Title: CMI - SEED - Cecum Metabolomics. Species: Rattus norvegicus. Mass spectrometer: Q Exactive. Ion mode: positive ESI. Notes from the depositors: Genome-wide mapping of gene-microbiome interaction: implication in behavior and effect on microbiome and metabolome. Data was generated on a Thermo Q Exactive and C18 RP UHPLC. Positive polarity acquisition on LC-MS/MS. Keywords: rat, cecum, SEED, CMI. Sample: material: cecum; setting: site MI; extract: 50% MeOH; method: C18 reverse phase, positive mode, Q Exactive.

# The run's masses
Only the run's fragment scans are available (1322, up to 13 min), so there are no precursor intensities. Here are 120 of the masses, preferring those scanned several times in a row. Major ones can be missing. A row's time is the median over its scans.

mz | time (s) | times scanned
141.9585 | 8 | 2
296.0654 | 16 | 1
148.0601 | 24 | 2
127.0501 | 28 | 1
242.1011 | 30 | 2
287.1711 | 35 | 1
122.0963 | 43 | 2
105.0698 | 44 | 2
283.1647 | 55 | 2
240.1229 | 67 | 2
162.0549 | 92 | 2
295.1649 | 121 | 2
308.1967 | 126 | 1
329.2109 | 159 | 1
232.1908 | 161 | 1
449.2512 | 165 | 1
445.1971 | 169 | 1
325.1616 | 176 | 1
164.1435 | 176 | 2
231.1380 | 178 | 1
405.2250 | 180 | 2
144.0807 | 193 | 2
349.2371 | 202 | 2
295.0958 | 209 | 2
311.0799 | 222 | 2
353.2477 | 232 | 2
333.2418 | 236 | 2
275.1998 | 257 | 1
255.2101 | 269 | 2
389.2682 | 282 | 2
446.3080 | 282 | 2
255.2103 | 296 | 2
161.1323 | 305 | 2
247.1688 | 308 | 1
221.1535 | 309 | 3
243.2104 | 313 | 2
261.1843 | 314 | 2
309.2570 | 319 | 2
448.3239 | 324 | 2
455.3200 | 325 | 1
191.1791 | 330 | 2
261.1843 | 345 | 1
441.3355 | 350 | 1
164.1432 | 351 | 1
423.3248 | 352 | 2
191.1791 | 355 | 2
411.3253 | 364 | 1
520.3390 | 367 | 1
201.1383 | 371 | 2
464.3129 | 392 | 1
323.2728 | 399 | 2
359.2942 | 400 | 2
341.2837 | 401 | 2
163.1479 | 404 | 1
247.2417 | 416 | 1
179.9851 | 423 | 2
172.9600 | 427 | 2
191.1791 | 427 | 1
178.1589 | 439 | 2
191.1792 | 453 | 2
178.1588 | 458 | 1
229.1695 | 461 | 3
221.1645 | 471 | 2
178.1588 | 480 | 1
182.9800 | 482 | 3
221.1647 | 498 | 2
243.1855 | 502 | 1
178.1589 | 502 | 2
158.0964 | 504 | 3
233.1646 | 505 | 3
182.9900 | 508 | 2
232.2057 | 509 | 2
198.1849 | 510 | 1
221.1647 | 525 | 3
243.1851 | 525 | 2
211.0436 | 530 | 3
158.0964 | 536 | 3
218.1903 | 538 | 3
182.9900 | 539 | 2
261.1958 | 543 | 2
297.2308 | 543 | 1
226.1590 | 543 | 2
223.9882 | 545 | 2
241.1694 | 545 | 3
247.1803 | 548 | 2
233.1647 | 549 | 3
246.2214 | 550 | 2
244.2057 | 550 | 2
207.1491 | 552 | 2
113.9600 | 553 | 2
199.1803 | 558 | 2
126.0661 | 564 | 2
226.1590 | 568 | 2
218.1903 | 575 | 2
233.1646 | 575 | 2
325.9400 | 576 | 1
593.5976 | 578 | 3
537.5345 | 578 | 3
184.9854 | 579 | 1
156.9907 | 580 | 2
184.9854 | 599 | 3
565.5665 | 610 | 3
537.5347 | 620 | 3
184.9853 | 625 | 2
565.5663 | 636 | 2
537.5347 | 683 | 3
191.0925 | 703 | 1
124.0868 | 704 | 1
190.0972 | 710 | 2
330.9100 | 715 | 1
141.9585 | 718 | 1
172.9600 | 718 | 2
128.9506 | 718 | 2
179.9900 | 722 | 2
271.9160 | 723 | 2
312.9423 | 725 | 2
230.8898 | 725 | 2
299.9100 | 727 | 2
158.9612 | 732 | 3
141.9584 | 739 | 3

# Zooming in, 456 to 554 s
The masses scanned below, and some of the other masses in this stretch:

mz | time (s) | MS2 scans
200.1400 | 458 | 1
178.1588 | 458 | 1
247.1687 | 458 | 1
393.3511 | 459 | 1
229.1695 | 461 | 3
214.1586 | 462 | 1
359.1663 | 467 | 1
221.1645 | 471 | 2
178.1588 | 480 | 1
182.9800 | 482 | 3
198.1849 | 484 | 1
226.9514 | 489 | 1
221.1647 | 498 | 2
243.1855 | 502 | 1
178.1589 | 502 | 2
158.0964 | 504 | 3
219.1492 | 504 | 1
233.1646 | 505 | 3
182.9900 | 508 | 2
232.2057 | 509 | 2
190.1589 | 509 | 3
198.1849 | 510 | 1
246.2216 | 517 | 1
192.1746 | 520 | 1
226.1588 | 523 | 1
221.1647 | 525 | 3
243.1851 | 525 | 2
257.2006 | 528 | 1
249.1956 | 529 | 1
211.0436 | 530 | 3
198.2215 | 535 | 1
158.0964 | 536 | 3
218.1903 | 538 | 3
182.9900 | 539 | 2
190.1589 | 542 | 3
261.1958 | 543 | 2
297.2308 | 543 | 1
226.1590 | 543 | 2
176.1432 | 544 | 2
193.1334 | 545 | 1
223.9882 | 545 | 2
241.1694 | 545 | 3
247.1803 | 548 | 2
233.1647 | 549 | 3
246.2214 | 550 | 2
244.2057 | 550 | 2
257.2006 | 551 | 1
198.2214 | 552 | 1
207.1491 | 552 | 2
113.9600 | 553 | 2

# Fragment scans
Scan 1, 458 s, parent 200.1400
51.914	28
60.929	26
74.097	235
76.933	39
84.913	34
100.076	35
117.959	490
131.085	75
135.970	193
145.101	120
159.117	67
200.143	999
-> Fragments with one fitting formula: 100.076 C5H10NO+, 74.097 C4H12N+. Formula: undetermined. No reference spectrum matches.

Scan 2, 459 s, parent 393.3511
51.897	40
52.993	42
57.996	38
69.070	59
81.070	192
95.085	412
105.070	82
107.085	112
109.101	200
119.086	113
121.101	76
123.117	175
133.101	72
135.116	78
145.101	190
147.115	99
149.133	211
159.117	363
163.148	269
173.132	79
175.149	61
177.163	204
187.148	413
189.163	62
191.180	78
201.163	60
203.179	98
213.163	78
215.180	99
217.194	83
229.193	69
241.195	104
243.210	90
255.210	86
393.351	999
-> The ion is C29H45+. (p = 1.00).
Peak assignments:
  m/z 393.351 C29H45+ (precursor)
  m/z 255.210 C19H27+
  m/z 243.210 C18H27+
  m/z 241.195 C18H25+
  m/z 215.180 C16H23+
  m/z 213.163 C16H21+
  m/z 203.179 C15H23+
  m/z 201.163 C15H21+
  m/z 191.180 C14H23+
  m/z 189.163 C14H21+
  m/z 187.148 C14H19+
  m/z 177.163 C13H21+
  m/z 175.149 C13H19+
  m/z 173.132 C13H17+
  m/z 163.148 C12H19+
  m/z 159.117 C12H15+
  m/z 149.133 C11H17+
  m/z 145.101 C11H13+
  m/z 135.116 C10H15+
  m/z 133.101 C10H13+
  m/z 123.117 C9H15+
  m/z 121.101 C9H13+
  m/z 119.086 C9H11+
  m/z 109.101 C8H13+
  m/z 107.085 C8H11+
  m/z 105.070 C8H9+
  m/z 95.085 C7H11+
  m/z 81.070 C6H9+
  m/z 69.070 C5H9+

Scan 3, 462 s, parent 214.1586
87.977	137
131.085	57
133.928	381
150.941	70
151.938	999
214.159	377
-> Reads as inorganic or metal-containing ion. (p = 0.80)

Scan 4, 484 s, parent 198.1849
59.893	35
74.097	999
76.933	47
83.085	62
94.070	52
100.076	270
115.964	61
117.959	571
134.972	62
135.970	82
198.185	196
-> C12H24NO+; most likely C12H23NO as [M+H]+. No structure assigned. (p = 0.72).
Peak assignments:
  m/z 198.185 C12H24NO+ (precursor)
  m/z 100.076 C5H10NO+ (loss of C7H14)
  m/z 83.085 C6H11+
  m/z 74.097 C4H12N+

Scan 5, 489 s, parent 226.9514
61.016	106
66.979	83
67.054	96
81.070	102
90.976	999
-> Reads as salt cluster ion. This scan alone may not settle the call. (p = 0.95)

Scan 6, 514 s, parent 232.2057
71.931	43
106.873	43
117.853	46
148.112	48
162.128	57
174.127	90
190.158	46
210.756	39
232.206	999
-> The ion is C16H26N+. (p = 0.94).
Peak assignments:
  m/z 232.206 C16H26N+ (precursor)
  m/z 190.158 C13H20N+ (loss of C3H6)
  m/z 174.127 C12H16N+ (loss of C4H10)
  m/z 162.128 C11H16N+ (loss of C5H10)
  m/z 148.112 C10H14N+ (loss of C6H12)
Possible structures for C16H25N [M+H]+ (probability):
  N-[2,6-di(propan-2-yl)phenyl]-2-methylpropan-1-imine, CC(C)C=Nc1c(C(C)C)cccc1C(C)C (9%)
  7-methyl-1,6-di(propan-2-yl)-3,4-dihydro-2H-quinoline, Cc1cc2c(cc1C(C)C)CCCN2C(C)C (5%)
  CC1C=C2N3CCCC4CCC(C1)C24CCC3 (in silico) (3%)
  other (83%)

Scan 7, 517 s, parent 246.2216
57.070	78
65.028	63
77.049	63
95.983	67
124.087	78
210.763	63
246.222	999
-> The ion is C17H28N+. This scan alone may not settle the call.

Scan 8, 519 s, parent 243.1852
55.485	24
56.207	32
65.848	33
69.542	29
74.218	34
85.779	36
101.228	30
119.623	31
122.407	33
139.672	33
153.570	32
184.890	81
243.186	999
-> Tentative composition C16H23N2+. This ion alone may not settle the call.

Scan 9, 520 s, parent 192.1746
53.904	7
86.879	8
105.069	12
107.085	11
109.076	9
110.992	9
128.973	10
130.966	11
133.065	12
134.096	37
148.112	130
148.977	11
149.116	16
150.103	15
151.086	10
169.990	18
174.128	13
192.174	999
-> The ion is C13H22N+. (p = 1.00).
Peak assignments:
  m/z 192.174 C13H22N+ (precursor)
  m/z 148.112 C10H14N+ (loss of C3H8)
  m/z 134.096 C9H12N+ (loss of C4H10)
  m/z 107.085 C8H11+ (loss of C5H11N)
  m/z 105.069 C8H9+ (loss of C5H13N)

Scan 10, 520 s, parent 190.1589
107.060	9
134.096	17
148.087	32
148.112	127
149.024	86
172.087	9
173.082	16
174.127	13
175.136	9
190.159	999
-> The ion is C13H20N+. (p = 1.00).
Peak assignments:
  m/z 190.159 C13H20N+ (precursor)
  m/z 174.127 C12H16N+ (loss of CH4)
  m/z 148.112 C10H14N+ (loss of C3H6)
  m/z 134.096 C9H12N+ (loss of C4H8)

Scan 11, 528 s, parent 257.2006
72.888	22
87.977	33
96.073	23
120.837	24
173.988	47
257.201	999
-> Tentative composition C17H25N2+. This ion alone may not settle the call.

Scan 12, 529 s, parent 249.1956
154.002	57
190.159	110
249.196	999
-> C15H25N2O+; most likely C15H24N2O as [M+H]+. No structure assigned. This scan alone may not settle the call. (p = 0.73).
Peak assignments:
  m/z 249.196 C15H25N2O+ (precursor)
  m/z 190.159 C13H20N+ (loss of C2H5NO)
Possible structures for C15H24N2O [M+H]+ (probability):
  Matrine, O=C1CCCC2C3CCCN4CCCC(CN12)C34 (19%)
  other (81%)

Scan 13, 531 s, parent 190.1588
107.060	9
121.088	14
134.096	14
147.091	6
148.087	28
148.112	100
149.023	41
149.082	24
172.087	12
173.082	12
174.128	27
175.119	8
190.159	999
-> The ion is C13H20N+. (p = 1.00).
Peak assignments:
  m/z 190.159 C13H20N+ (precursor)
  m/z 174.128 C12H16N+ (loss of CH4)
  m/z 148.112 C10H14N+ (loss of C3H6)
  m/z 134.096 C9H12N+ (loss of C4H8)
  m/z 121.088 C8H11N+•

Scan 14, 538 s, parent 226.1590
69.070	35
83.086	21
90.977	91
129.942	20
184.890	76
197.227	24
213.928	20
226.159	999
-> Tentative composition C16H20N+. This scan alone may not settle the call.

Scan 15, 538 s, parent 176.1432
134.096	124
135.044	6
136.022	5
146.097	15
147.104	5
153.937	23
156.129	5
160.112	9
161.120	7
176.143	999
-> The ion is C12H18N+. (p = 1.00).
Peak assignments:
  m/z 176.143 C12H18N+ (precursor)
  m/z 160.112 C11H14N+ (loss of CH4)
  m/z 146.097 C10H12N+ (loss of C2H6)
  m/z 134.096 C9H12N+ (loss of C3H6)

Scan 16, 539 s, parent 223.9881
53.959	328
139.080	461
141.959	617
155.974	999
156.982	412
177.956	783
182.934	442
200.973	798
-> Reads as inorganic or metal-containing ion. (p = 0.80)

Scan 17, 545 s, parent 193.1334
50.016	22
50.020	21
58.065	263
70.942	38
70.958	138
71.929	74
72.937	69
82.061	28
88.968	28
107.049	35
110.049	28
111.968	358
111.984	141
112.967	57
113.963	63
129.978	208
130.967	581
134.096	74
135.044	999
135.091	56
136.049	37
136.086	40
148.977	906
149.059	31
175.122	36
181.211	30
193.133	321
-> Tentative composition C11H17N2O+. This scan alone may not settle the call. Some main peaks are unassigned, so the spectrum may be mixed.

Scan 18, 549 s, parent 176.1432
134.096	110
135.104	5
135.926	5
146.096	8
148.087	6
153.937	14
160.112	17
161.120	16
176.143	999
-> The ion is C12H18N+. (p = 1.00).
Peak assignments:
  m/z 176.143 C12H18N+ (precursor)
  m/z 161.120 C11H15N+•
  m/z 160.112 C11H14N+ (loss of CH4)
  m/z 146.096 C10H12N+ (loss of C2H6)
  m/z 134.096 C9H12N+ (loss of C3H6)

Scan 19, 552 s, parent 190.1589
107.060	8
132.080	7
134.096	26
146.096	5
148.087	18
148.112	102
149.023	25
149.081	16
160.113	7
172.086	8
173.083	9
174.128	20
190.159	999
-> The ion is C13H20N+. (p = 1.00).
Peak assignments:
  m/z 190.159 C13H20N+ (precursor)
  m/z 174.128 C12H16N+ (loss of CH4)
  m/z 160.113 C11H14N+ (loss of C2H6)
  m/z 148.112 C10H14N+ (loss of C3H6)
  m/z 146.096 C10H12N+ (loss of C3H8)
  m/z 134.096 C9H12N+ (loss of C4H8)
  m/z 132.080 C9H10N+ (loss of C4H10)

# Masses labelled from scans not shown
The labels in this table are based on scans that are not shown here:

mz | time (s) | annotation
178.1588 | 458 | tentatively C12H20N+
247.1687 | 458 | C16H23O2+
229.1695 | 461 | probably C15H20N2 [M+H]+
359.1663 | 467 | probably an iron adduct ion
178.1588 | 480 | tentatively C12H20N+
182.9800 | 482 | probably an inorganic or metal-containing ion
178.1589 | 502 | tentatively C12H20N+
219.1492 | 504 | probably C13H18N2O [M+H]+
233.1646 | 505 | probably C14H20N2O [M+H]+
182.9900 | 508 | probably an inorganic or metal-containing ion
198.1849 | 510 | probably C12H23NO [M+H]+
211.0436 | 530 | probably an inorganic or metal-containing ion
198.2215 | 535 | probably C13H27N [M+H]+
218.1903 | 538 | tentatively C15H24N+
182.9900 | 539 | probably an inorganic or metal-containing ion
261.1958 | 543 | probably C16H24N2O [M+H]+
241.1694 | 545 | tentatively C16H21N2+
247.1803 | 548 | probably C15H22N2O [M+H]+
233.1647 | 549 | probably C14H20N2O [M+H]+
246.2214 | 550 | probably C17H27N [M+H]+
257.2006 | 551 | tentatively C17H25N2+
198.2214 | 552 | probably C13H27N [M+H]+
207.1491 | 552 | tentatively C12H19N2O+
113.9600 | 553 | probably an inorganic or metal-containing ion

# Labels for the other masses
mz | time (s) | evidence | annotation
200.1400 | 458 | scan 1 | unassigned
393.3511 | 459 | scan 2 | C29H45+
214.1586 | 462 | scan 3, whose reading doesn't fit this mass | unassigned
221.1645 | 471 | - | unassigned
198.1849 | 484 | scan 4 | probably C12H23NO [M+H]+
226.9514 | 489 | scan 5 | probably a salt cluster ion
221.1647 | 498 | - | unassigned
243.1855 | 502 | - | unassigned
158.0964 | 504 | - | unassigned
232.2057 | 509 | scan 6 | C16H26N+
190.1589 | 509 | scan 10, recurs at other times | C13H20N+ (perhaps background, or a peak's tail)
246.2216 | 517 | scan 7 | probably C17H28N+
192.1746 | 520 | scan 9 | C13H22N+
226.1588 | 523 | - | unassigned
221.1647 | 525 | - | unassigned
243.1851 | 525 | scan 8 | tentatively C16H23N2+
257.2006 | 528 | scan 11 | tentatively C17H25N2+
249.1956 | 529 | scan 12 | probably C15H24N2O [M+H]+
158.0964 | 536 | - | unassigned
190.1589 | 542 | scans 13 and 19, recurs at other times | C13H20N+ (perhaps background, or a peak's tail)
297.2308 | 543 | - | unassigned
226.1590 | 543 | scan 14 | tentatively C16H20N+
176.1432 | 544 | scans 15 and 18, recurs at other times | C12H18N+ (perhaps background, or a peak's tail)
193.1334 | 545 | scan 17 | tentatively C11H17N2O+ (the spectrum may be mixed)
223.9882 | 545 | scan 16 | probably an inorganic or metal-containing ion
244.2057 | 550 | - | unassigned